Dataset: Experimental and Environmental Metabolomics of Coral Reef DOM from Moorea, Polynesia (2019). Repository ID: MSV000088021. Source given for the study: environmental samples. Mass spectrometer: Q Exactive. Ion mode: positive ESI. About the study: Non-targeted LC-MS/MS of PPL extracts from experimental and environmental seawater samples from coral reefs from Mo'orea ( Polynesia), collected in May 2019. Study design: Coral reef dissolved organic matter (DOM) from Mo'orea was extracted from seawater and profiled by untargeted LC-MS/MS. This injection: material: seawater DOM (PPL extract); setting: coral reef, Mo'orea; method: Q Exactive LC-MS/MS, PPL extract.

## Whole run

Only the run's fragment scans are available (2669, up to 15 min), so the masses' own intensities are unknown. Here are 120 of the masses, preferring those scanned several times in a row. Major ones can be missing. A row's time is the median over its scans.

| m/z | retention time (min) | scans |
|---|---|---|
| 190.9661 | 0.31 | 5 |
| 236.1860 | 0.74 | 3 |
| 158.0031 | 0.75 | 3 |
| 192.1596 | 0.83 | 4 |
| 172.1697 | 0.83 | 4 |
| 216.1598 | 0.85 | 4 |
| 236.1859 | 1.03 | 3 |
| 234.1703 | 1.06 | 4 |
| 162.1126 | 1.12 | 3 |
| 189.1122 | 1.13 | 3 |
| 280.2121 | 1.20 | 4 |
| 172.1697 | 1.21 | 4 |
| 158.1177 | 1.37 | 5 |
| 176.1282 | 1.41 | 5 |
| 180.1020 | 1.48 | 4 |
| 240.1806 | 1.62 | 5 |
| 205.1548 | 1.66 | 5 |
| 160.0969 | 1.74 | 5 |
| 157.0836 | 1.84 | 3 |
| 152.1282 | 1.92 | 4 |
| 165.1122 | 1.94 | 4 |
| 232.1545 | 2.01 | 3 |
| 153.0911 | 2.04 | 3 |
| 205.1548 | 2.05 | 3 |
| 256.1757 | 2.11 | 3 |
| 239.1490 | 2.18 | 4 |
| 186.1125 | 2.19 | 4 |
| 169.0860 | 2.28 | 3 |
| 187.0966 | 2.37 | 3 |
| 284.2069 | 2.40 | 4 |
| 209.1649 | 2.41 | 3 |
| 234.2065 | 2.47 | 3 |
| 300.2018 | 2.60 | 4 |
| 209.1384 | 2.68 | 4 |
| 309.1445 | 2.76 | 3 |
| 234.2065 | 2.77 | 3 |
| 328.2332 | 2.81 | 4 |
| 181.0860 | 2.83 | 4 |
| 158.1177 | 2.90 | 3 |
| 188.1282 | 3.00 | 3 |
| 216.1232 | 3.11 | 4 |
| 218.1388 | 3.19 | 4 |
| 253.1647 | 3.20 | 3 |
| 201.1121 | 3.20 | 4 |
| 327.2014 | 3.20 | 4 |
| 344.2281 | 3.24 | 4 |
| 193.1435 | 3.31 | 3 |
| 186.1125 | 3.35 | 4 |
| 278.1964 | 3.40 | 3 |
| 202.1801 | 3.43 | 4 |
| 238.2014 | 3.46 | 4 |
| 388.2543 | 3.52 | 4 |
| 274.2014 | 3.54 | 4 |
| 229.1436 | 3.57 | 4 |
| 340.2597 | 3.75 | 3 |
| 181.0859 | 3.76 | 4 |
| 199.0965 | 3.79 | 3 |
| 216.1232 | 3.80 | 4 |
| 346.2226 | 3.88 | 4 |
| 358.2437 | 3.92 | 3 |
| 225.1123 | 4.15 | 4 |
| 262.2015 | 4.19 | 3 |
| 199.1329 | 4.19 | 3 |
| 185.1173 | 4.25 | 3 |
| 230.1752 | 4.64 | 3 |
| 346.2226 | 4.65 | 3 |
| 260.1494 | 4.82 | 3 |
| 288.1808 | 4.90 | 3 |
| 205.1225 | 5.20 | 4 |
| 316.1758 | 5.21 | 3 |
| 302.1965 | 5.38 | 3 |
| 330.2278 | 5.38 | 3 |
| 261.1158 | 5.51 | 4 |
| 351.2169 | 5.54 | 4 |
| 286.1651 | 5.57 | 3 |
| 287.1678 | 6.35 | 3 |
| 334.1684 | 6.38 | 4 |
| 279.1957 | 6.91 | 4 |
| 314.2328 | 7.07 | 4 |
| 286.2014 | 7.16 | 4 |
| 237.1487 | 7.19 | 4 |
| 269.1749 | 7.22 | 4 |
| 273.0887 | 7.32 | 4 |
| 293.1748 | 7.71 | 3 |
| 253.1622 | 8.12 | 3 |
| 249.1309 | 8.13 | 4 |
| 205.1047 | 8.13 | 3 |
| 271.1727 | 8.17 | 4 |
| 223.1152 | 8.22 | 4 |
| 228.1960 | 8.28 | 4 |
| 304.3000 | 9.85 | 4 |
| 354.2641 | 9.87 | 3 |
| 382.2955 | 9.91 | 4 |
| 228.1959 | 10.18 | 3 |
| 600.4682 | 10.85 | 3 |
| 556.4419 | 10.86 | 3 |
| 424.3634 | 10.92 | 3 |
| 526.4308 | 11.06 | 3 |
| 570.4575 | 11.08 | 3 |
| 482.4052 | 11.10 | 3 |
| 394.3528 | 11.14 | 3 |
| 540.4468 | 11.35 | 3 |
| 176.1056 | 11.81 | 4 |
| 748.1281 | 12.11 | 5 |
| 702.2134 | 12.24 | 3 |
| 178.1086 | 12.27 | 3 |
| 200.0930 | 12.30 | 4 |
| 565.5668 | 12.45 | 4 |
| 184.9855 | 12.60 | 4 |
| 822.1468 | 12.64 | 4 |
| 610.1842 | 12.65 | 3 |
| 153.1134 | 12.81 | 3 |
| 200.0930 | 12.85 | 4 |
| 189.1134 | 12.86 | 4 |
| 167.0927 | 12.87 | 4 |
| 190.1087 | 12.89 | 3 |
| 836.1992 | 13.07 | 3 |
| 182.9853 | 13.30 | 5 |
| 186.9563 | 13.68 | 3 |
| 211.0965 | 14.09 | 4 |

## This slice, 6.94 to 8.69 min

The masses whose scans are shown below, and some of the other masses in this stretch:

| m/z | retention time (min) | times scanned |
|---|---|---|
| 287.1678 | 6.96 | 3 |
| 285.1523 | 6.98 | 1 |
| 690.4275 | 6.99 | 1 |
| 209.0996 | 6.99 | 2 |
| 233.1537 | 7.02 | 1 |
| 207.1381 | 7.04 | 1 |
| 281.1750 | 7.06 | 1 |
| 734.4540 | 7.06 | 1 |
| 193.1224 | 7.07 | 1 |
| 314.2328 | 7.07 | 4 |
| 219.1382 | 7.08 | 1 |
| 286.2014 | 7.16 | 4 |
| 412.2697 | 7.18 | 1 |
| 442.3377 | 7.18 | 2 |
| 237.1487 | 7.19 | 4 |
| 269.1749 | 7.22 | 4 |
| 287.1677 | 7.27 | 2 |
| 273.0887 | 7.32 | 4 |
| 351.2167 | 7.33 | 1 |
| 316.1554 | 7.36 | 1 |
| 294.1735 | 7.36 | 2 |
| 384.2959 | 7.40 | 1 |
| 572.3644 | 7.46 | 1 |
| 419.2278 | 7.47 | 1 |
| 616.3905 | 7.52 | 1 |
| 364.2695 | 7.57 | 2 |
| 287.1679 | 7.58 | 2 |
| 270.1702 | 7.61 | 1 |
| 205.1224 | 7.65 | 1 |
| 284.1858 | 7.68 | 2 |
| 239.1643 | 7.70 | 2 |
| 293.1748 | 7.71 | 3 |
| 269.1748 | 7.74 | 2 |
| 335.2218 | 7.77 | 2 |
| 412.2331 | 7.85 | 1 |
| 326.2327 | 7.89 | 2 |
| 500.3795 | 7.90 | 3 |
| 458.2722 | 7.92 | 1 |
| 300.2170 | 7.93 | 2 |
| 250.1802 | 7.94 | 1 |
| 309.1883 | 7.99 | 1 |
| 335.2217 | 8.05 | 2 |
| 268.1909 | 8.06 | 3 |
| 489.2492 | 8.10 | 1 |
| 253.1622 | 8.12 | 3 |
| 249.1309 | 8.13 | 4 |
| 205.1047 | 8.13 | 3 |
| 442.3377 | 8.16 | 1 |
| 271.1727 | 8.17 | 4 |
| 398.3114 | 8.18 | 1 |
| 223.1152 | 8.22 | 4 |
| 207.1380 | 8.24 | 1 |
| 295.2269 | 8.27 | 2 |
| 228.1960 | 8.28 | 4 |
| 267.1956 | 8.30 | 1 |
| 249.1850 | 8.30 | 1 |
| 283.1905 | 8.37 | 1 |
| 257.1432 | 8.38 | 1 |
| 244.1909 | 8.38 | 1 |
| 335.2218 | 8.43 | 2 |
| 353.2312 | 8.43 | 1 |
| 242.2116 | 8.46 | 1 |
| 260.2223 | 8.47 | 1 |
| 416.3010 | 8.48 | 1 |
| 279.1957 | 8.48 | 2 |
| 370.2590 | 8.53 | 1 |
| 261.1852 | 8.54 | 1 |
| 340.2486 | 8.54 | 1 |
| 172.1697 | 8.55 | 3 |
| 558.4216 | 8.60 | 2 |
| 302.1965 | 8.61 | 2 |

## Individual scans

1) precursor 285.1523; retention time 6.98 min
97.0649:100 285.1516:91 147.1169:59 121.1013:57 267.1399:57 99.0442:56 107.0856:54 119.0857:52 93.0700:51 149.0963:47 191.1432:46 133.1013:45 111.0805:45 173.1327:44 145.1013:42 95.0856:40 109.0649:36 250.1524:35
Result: Composition C15H25O3S+; not identified further. Another ion of the same compound would help confirm this.
Peaks: 93.0700 C7H9+; 95.0856 C7H11+; 97.0649 C6H9O+; 99.0442 C5H7O2+; 107.0856 C8H11+; 109.0649 C7H9O+; 111.0805 C7H11O+; 119.0857 C9H11+; 145.1013 C11H13+; 147.1169 C11H15+; 149.0963 C10H13O+; 173.1327 C13H17+; 191.1432 C13H19O+ (C2H6O2S lost); 285.1516 C15H25O3S+ precursor

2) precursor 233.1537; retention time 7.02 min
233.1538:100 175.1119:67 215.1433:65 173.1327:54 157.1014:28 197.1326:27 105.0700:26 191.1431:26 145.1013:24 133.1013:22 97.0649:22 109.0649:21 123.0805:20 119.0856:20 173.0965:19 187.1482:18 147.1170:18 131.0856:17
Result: Composition C15H21O2+; not identified further.
Peaks: 97.0649 C6H9O+; 105.0700 C8H9+; 109.0649 C7H9O+; 119.0856 C9H11+; 131.0856 C10H11+; 145.1013 C11H13+ (C4H8O2 lost); 147.1170 C11H15+ (C4H6O2 lost); 157.1014 C12H13+ (C3H8O2 lost); 173.0965 C12H13O+ (C3H8O lost); 173.1327 C13H17+ (C2H4O2 lost); 175.1119 C12H15O+ (C3H6O lost); 187.1482 C14H19+ (CH2O2 lost); 191.1431 C13H19O+ (C2H2O lost); 197.1326 C15H17+ (2 H2O lost); 215.1433 C15H19O+ (H2O lost); 233.1538 C15H21O2+ precursor

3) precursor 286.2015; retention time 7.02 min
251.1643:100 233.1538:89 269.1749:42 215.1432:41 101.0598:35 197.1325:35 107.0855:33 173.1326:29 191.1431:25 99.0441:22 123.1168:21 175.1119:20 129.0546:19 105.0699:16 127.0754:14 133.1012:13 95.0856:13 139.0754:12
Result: C15H28NO4+; most likely C15H24O4 as [M+NH4]+. No structure assigned.
Peaks: 95.0856 C7H11+; 99.0441 C5H7O2+; 101.0598 C5H9O2+; 105.0699 C8H9+; 107.0855 C8H11+; 123.1168 C9H15+; 127.0754 C7H11O2+; 129.0546 C6H9O3+; 139.0754 C8H11O2+; 173.1326 C13H17+; 175.1119 C12H15O+; 191.1431 C13H19O+; 197.1325 C15H17+; 215.1432 C15H19O+; 233.1538 C15H21O2+ (2 H2O + NH3 lost); 251.1643 C15H23O3+ (H2O + NH3 lost); 269.1749 C15H25O4+ (NH3 lost)

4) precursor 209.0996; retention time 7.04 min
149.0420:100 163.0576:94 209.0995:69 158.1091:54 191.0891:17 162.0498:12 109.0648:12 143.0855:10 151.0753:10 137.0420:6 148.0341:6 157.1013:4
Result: Composition C12H17OS+; not identified further.
Peaks: 109.0648 C7H9O+; 137.0420 C8H9S+ (C4H8O lost); 143.0855 C11H11+; 149.0420 C9H9S+ (C3H8O lost); 158.1091 C12H14+•; 162.0498 C10H10S+•; 163.0576 C10H11S+ (C2H6O lost); 191.0891 C12H15S+ (H2O lost); 209.0995 C12H17OS+ precursor

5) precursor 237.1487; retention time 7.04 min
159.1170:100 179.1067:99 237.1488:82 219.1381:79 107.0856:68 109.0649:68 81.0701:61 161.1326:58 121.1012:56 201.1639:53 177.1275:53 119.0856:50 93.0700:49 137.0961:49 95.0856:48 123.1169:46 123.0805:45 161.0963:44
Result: Composition C14H21O3+; not identified further. May be an in-source fragment.
Peaks: 81.0701 C6H9+; 93.0700 C7H9+; 95.0856 C7H11+; 107.0856 C8H11+; 109.0649 C7H9O+; 119.0856 C9H11+; 123.1169 C9H15+; 137.0961 C9H13O+; 159.1170 C12H15+ (C2H6O3 lost); 161.0963 C11H13O+ (C3H8O2 lost); 161.1326 C12H17+ (C2H4O3 lost); 177.1275 C12H17O+ (C2H4O2 lost); 179.1067 C11H15O2+ (C3H6O lost); 219.1381 C14H19O2+ (H2O lost); 237.1488 C14H21O3+ precursor

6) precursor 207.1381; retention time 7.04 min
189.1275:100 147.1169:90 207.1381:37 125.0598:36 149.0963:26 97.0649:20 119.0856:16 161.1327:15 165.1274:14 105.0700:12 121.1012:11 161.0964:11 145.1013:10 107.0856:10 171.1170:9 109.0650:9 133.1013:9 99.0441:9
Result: Composition C13H19O2+; not identified further.
Peaks: 97.0649 C6H9O+; 99.0441 C5H7O2+; 105.0700 C8H9+; 107.0856 C8H11+; 109.0650 C7H9O+ (C6H10O lost); 119.0856 C9H11+ (C4H8O2 lost); 125.0598 C7H9O2+ (C6H10 lost); 145.1013 C11H13+ (C2H6O2 lost); 147.1169 C11H15+ (C2H4O2 lost); 149.0963 C10H13O+ (C3H6O lost); 161.0964 C11H13O+ (C2H6O lost); 161.1327 C12H17+ (CH2O2 lost); 165.1274 C11H17O+ (C2H2O lost); 171.1170 C13H15+ (2 H2O lost); 189.1275 C13H17O+ (H2O lost); 207.1381 C13H19O2+ precursor

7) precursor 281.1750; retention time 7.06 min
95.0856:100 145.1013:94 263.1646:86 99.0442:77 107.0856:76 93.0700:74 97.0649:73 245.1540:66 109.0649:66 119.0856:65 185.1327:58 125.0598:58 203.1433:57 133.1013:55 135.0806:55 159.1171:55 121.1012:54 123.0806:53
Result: Level 3: related to the [M+H-H2O]+ ion of Dihydroartemisinin, CC1CCC2C(C)C(O)OC3OC4(C)CCC1C32OO4, with +CH2 (+14.0157 Da). 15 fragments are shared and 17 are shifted. Ion formula C16H25O4+. The link is tentative.
Peaks: 93.0700 C7H9+; 95.0856 C7H11+; 97.0649 C6H9O+; 107.0856 C8H11+; 109.0649 C7H9O+; 119.0856 C9H11+; 135.0806 C9H11O+; 145.1013 C11H13+; 159.1171 C12H15+; 185.1327 C14H17+; 203.1433 C14H19O+ (C2H6O3 lost); 245.1540 C16H21O2+ (2 H2O lost); 263.1646 C16H23O3+ (H2O lost)

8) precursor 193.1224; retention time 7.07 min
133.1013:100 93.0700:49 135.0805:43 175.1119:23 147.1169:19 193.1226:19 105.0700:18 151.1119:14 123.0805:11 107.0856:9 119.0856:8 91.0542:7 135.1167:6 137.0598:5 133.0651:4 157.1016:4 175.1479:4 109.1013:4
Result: Composition C12H17O2+; not identified further.
Peaks: 91.0542 C7H7+; 93.0700 C7H9+; 105.0700 C8H9+ (C4H8O2 lost); 107.0856 C8H11+ (C4H6O2 lost); 109.1013 C8H13+ (C4H4O2 lost); 119.0856 C9H11+ (C3H6O2 lost); 133.0651 C9H9O+ (C3H8O lost); 135.0805 C9H11O+ (C3H6O lost); 135.1167 C10H15+ (C2H2O2 lost); 137.0598 C8H9O2+ (C4H8 lost); 147.1169 C11H15+ (CH2O2 lost); 151.1119 C10H15O+ (C2H2O lost); 157.1016 C12H13+ (2 H2O lost); 175.1119 C12H15O+ (H2O lost); 193.1226 C12H17O2+ precursor

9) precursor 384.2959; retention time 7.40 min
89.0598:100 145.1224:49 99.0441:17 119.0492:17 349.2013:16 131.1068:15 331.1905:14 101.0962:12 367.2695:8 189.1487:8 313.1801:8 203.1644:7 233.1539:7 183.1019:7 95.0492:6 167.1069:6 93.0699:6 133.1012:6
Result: Best ion formula, uncertain: C18H42NO7+.
Peaks: 89.0598 C4H9O2+; 93.0699 C7H9+; 95.0492 C6H7O+; 99.0441 C5H7O2+; 101.0962 C6H13O+; 119.0492 C8H7O+; 131.1068 C7H15O2+; 145.1224 C8H17O2+; 167.1069 C10H15O2+; 183.1019 C10H15O3+; 189.1487 C10H21O3+; 203.1644 C11H23O3+; 367.2695 C18H39O7+ (NH3 lost)

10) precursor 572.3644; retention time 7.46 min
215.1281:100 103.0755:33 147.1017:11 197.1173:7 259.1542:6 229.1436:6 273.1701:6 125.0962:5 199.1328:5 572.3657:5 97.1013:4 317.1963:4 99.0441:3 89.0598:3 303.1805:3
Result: C26H54NO12+; most likely C26H50O12 as [M+NH4]+. No structure assigned.
Peaks: 97.1013 C7H13+; 103.0755 C5H11O2+; 125.0962 C8H13O+; 147.1017 C7H15O3+; 197.1173 C11H17O3+; 199.1328 C11H19O3+; 215.1281 C11H19O4+; 229.1436 C12H21O4+; 259.1542 C13H23O5+; 273.1701 C14H25O5+; 572.3657 C26H54NO12+ precursor

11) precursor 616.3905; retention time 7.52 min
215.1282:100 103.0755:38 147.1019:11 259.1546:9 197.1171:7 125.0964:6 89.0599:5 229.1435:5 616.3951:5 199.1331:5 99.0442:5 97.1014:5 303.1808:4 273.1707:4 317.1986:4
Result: Best ion formula, uncertain: C28H58NO13+. The call may need more than this one scan.
Peaks: 89.0599 C4H9O2+; 97.1014 C7H13+; 99.0442 C5H7O2+; 103.0755 C5H11O2+; 125.0964 C8H13O+; 147.1019 C7H15O3+; 197.1171 C11H17O3+; 199.1331 C11H19O3+; 215.1282 C11H19O4+; 229.1435 C12H21O4+; 259.1546 C13H23O5+; 273.1707 C14H25O5+; 303.1808 C15H27O6+; 616.3951 C28H58NO13+ precursor

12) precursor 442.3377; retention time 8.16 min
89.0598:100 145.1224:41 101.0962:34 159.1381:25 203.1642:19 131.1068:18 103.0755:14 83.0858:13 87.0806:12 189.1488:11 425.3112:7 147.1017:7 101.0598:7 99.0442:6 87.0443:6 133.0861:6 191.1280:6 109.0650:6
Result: C21H48NO8+; most likely C21H44O8 as [M+NH4]+. No structure assigned. Likely class: Organooxygen compounds.
Structure candidates for C21H44O8 [M+NH4]+, most likely first: 14% CCCCOCCOCCOCCOCCOCCOCCOCCOC(C)C; 8% CCCCOCCOCCOCCOCCOCCOCCOCCOCCC (in silico); 78% none of these
Peaks: 83.0858 C6H11+; 87.0443 C4H7O2+; 87.0806 C5H11O+; 89.0598 C4H9O2+; 99.0442 C5H7O2+; 101.0598 C5H9O2+; 101.0962 C6H13O+; 103.0755 C5H11O2+; 109.0650 C7H9O+; 131.1068 C7H15O2+; 145.1224 C8H17O2+; 147.1017 C7H15O3+; 159.1381 C9H19O2+; 189.1488 C10H21O3+; 191.1280 C9H19O4+; 203.1642 C11H23O3+; 425.3112 C21H45O8+ (NH3 lost)

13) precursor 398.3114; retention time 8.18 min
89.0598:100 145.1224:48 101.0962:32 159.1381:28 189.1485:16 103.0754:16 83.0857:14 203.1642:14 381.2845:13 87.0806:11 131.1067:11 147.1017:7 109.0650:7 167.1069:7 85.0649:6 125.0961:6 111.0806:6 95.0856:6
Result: C19H44NO7+; most likely C19H40O7 as [M+NH4]+. No structure assigned. Likely class: Organooxygen compounds.
Peaks: 83.0857 C6H11+; 85.0649 C5H9O+; 87.0806 C5H11O+; 89.0598 C4H9O2+; 95.0856 C7H11+; 101.0962 C6H13O+; 103.0754 C5H11O2+; 109.0650 C7H9O+; 111.0806 C7H11O+; 125.0961 C8H13O+; 131.1067 C7H15O2+; 145.1224 C8H17O2+; 147.1017 C7H15O3+; 159.1381 C9H19O2+; 167.1069 C10H15O2+; 189.1485 C10H21O3+; 203.1642 C11H23O3+; 381.2845 C19H41O7+ (NH3 lost)

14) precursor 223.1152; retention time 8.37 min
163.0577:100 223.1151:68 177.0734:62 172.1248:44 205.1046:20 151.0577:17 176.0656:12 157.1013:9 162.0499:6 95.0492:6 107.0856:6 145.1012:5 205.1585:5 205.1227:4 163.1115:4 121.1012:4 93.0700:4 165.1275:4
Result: Composition C13H19OS+; not identified further.
Peaks: 93.0700 C7H9+; 95.0492 C6H7O+; 107.0856 C8H11+; 145.1012 C11H13+ (C2H6OS lost); 151.0577 C9H11S+ (C4H8O lost); 157.1013 C12H13+; 163.0577 C10H11S+ (C3H8O lost); 163.1115 C11H15O+ (C2H4S lost); 165.1275 C11H17O+ (C2H2S lost); 172.1248 C13H16+•; 176.0656 C11H12S+•; 177.0734 C11H13S+ (C2H6O lost); 205.1046 C13H17S+ (H2O lost); 223.1151 C13H19OS+ precursor

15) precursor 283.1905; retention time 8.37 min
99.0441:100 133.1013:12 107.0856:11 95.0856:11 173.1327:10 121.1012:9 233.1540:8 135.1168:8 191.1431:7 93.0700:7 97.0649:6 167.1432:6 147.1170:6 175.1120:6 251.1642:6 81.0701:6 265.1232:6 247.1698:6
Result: C16H27O4+; most likely C16H26O4 as [M+H]+. No structure assigned.
Peaks: 81.0701 C6H9+; 93.0700 C7H9+; 95.0856 C7H11+; 97.0649 C6H9O+; 99.0441 C5H7O2+; 107.0856 C8H11+; 135.1168 C10H15+; 147.1170 C11H15+; 167.1432 C11H19O+; 173.1327 C13H17+; 191.1431 C13H19O+ (C3H8O3 lost); 233.1540 C15H21O2+; 247.1698 C16H23O2+ (2 H2O lost); 251.1642 C15H23O3+ (CH4O lost)

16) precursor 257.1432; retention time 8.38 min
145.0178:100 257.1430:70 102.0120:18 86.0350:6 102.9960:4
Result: C11H21N4OS+; most likely C11H20N4OS as [M+H]+. No structure assigned.

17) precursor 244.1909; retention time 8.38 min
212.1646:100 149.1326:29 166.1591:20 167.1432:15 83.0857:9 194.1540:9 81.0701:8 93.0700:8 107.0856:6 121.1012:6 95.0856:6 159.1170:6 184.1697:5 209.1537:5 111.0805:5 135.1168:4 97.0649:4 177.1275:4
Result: C13H26NO3+; most likely C13H25NO3 as [M+H]+. No structure assigned. Likely class: Fatty Acyls.
Peaks: 81.0701 C6H9+; 83.0857 C6H11+; 93.0700 C7H9+; 95.0856 C7H11+; 97.0649 C6H9O+; 107.0856 C8H11+; 111.0805 C7H11O+; 135.1168 C10H15+; 149.1326 C11H17+; 159.1170 C12H15+; 166.1591 C11H20N+ (C2H6O3 lost); 167.1432 C11H19O+ (C2H7NO2 lost); 177.1275 C12H17O+; 184.1697 C11H22NO+ (C2H4O2 lost); 194.1540 C12H20NO+; 209.1537 C13H21O2+ (H2O + NH3 lost); 212.1646 C12H22NO2+ (CH4O lost)

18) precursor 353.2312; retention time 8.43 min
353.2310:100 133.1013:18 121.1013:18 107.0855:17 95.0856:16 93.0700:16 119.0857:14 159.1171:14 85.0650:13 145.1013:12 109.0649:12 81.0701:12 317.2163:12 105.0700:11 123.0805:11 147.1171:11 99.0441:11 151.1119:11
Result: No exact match. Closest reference: FA 18:2;O3 ([M+H-H2O]+ 311.2217), shifted by +42.0106 (+C2H2O). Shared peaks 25, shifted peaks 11. That gives C20H33O5+. The formula is firmer than the structure.
Peaks: 81.0701 C6H9+; 93.0700 C7H9+; 95.0856 C7H11+; 105.0700 C8H9+; 107.0855 C8H11+; 109.0649 C7H9O+; 119.0857 C9H11+; 145.1013 C11H13+; 147.1171 C11H15+; 151.1119 C10H15O+; 159.1171 C12H15+; 353.2310 C20H33O5+ precursor

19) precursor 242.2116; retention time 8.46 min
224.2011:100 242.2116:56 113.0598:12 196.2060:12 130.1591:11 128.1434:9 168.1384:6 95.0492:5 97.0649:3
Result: C14H28NO2+; most likely C14H27NO2 as [M+H]+. No structure assigned.
Peaks: 95.0492 C6H7O+; 113.0598 C6H9O2+; 128.1434 C8H18N+; 130.1591 C8H20N+; 168.1384 C10H18NO+ (C4H10O lost); 196.2060 C13H26N+ (CH2O2 lost); 224.2011 C14H26NO+ (H2O lost); 242.2116 C14H28NO2+ precursor

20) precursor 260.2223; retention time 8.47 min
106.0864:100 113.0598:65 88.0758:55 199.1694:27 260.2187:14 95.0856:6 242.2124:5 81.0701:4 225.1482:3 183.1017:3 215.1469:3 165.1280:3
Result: Composition C14H30NO3+; not identified further. Likely class: Fatty Acyls.
Peaks: 81.0701 C6H9+; 88.0758 C4H10NO+; 95.0856 C7H11+; 106.0864 C4H12NO2+; 113.0598 C6H9O2+; 199.1694 C12H23O2+ (C2H7NO lost); 242.2124 C14H28NO2+ (H2O lost)

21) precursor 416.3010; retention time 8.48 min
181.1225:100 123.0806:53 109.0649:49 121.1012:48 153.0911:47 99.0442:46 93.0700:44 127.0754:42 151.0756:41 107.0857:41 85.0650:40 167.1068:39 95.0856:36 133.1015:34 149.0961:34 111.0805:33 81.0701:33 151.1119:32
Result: C22H42NO6+; most likely C22H38O6 as [M+NH4]+. No structure assigned.
Peaks: 81.0701 C6H9+; 85.0650 C5H9O+; 93.0700 C7H9+; 95.0856 C7H11+; 99.0442 C5H7O2+; 107.0857 C8H11+; 109.0649 C7H9O+; 111.0805 C7H11O+; 127.0754 C7H11O2+; 149.0961 C10H13O+; 151.0756 C9H11O2+; 151.1119 C10H15O+; 153.0911 C9H13O2+; 167.1068 C10H15O2+; 181.1225 C11H17O2+

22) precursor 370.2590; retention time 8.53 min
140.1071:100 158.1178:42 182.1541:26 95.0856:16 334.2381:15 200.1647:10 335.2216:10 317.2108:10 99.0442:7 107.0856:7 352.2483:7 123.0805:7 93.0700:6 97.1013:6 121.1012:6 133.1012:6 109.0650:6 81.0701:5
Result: Composition C20H36NO5+; not identified further.
Peaks: 81.0701 C6H9+; 93.0700 C7H9+; 95.0856 C7H11+; 97.1013 C7H13+; 99.0442 C5H7O2+; 107.0856 C8H11+; 109.0650 C7H9O+; 140.1071 C8H14NO+; 158.1178 C8H16NO2+; 182.1541 C11H20NO+; 200.1647 C11H22NO2+; 317.2108 C20H29O3+ (2 H2O + NH3 lost); 334.2381 C20H32NO3+ (2 H2O lost); 335.2216 C20H31O4+ (H2O + NH3 lost); 352.2483 C20H34NO4+ (H2O lost)

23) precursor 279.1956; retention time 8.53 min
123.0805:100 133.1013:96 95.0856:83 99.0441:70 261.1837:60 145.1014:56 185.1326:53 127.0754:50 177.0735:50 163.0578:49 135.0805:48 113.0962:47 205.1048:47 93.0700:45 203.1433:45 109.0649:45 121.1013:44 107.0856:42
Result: Composition C17H27O3+; not identified further.
Peaks: 93.0700 C7H9+; 95.0856 C7H11+; 99.0441 C5H7O2+; 107.0856 C8H11+; 109.0649 C7H9O+; 113.0962 C7H13O+; 127.0754 C7H11O2+; 135.0805 C9H11O+; 145.1014 C11H13+; 185.1326 C14H17+; 203.1433 C14H19O+ (C3H8O2 lost)

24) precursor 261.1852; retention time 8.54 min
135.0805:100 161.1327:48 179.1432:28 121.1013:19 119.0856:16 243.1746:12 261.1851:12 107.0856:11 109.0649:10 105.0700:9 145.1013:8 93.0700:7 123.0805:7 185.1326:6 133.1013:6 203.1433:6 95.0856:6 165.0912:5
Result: Composition C17H25O2+; not identified further.
Peaks: 93.0700 C7H9+; 95.0856 C7H11+; 105.0700 C8H9+; 107.0856 C8H11+; 109.0649 C7H9O+; 119.0856 C9H11+; 135.0805 C9H11O+; 145.1013 C11H13+; 161.1327 C12H17+; 165.0912 C10H13O2+ (C7H12 lost); 179.1432 C12H19O+ (C5H6O lost); 185.1326 C14H17+ (C3H8O2 lost); 203.1433 C14H19O+ (C3H6O lost); 243.1746 C17H23O+ (H2O lost); 261.1851 C17H25O2+ precursor

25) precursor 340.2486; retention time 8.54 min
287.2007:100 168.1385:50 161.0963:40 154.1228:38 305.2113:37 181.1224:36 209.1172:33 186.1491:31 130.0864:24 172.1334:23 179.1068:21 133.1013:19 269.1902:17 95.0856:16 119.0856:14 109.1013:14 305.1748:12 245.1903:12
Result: Composition C19H34NO4+; not identified further.
Peaks: 95.0856 C7H11+; 109.1013 C8H13+; 119.0856 C9H11+; 154.1228 C9H16NO+; 161.0963 C11H13O+; 168.1385 C10H18NO+; 172.1334 C9H18NO2+; 179.1068 C11H15O2+; 181.1224 C11H17O2+; 186.1491 C10H20NO2+; 209.1172 C12H17O3+; 245.1903 C17H25O+; 269.1902 C19H25O+; 287.2007 C19H27O2+ (2 H2O + NH3 lost); 305.2113 C19H29O3+ (H2O + NH3 lost)

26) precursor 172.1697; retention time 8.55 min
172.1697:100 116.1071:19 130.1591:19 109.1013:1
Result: C10H22NO+; most likely C10H21NO as [M+H]+. No structure assigned. Likely class: Carboxylic acids and derivatives.
Structure candidates for C10H21NO [M+H]+, most likely first: 17% N,N-Dibutylacetamide, CCCCN(CCCC)C(C)=O; 83% none of these
Peaks: 109.1013 C8H13+; 116.1071 C6H14NO+ (C4H8 lost); 130.1591 C8H20N+ (C2H2O lost); 172.1697 C10H22NO+ precursor

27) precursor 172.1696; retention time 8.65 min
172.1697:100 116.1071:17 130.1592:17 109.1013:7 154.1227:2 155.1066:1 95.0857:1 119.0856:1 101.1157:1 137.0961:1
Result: C10H22NO+; most likely C10H21NO as [M+H]+. No structure assigned.
Structure candidates for C10H21NO [M+H]+, most likely first: 14% N,N-Dibutylacetamide, CCCCN(CCCC)C(C)=O; 86% none of these
Peaks: 109.1013 C8H13+; 116.1071 C6H14NO+ (C4H8 lost); 130.1592 C8H20N+ (C2H2O lost); 172.1697 C10H22NO+ precursor

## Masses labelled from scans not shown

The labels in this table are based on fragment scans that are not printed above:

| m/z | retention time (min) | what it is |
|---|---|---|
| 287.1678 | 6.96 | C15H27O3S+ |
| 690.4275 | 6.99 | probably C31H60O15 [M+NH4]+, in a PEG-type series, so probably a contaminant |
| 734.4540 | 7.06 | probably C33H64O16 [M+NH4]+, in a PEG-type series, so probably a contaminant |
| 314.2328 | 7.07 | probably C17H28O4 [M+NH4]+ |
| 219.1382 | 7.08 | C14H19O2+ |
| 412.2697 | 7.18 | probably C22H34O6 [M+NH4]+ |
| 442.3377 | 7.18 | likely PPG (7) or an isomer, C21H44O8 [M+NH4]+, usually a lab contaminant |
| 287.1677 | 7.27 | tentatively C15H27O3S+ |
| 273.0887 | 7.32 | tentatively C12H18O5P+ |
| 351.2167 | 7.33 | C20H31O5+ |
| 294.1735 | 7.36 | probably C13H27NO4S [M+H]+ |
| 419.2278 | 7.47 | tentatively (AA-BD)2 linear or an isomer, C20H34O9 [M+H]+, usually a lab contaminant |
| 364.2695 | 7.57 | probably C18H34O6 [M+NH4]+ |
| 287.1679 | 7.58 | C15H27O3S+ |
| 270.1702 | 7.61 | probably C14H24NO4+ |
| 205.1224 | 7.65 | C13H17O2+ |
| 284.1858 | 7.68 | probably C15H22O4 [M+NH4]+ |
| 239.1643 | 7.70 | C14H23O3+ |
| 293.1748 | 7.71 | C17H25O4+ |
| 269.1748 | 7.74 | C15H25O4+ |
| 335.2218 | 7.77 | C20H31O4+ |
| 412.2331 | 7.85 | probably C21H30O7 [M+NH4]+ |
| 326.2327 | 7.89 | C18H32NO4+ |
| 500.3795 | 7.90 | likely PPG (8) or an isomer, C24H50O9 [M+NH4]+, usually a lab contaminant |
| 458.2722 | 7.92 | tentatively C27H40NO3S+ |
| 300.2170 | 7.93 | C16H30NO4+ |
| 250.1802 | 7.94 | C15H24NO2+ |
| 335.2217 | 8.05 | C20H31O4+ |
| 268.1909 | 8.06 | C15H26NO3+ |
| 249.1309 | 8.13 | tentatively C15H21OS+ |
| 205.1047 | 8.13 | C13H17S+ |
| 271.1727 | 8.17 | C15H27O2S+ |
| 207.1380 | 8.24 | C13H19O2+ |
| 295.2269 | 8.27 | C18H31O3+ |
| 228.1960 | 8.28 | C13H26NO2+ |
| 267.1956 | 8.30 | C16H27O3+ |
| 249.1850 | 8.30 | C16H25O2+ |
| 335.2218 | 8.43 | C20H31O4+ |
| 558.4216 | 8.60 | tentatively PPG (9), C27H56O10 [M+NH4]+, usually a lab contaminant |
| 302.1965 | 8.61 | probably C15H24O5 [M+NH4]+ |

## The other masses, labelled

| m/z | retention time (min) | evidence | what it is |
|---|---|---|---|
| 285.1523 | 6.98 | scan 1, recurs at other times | probably C15H25O3S+ (perhaps background, or a peak's tail) |
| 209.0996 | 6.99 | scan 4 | C12H17OS+ |
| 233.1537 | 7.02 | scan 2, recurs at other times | C15H21O2+ (perhaps background, or a peak's tail) |
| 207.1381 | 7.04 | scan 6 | C13H19O2+ |
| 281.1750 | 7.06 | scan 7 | C16H25O4+ |
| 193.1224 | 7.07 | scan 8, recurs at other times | C12H17O2+ (perhaps background, or a peak's tail) |
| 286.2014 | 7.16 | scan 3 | probably C15H24O4 [M+NH4]+ |
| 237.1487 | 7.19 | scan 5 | C14H21O3+ |
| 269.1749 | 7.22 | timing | probably [M+H]+ of the molecule that gives 286.2014 (C15H24O4) |
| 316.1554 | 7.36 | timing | probably [M+Na]+ of the molecule that gives 294.1735 (C13H27NO4S) |
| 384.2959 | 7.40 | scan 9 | tentatively C18H42NO7+ |
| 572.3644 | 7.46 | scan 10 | probably C26H50O12 [M+NH4]+ |
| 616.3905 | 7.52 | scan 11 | tentatively C28H58NO13+ |
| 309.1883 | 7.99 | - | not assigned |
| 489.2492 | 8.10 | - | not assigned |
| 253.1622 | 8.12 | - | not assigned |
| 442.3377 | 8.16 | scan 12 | probably C21H44O8 [M+NH4]+ |
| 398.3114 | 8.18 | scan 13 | probably C19H40O7 [M+NH4]+ |
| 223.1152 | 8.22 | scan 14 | C13H19OS+ |
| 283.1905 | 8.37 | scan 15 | probably C16H26O4 [M+H]+ |
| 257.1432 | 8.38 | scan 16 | probably C11H20N4OS [M+H]+ |
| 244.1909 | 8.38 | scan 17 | probably C13H25NO3 [M+H]+ |
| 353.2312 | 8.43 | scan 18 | C20H33O5+ |
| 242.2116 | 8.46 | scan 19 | probably C14H27NO2 [M+H]+ |
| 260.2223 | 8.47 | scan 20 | C14H30NO3+ |
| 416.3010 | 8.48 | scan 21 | probably C22H38O6 [M+NH4]+ |
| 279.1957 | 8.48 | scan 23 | C17H27O3+ |
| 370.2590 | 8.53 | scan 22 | C20H36NO5+ |
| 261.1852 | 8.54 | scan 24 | C17H25O2+ |
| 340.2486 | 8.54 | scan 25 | C19H34NO4+ |
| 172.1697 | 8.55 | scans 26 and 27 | probably C10H21NO [M+H]+ |

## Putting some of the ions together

- At 7.16 min, 2 masses probably come from one molecule, C15H24O4: 286.2014 [M+NH4]+ and 269.1749 [M+H]+.
- At 7.36 min, 2 masses probably come from one molecule, C13H27NO4S: 294.1735 [M+H]+ and 316.1554 [M+Na]+.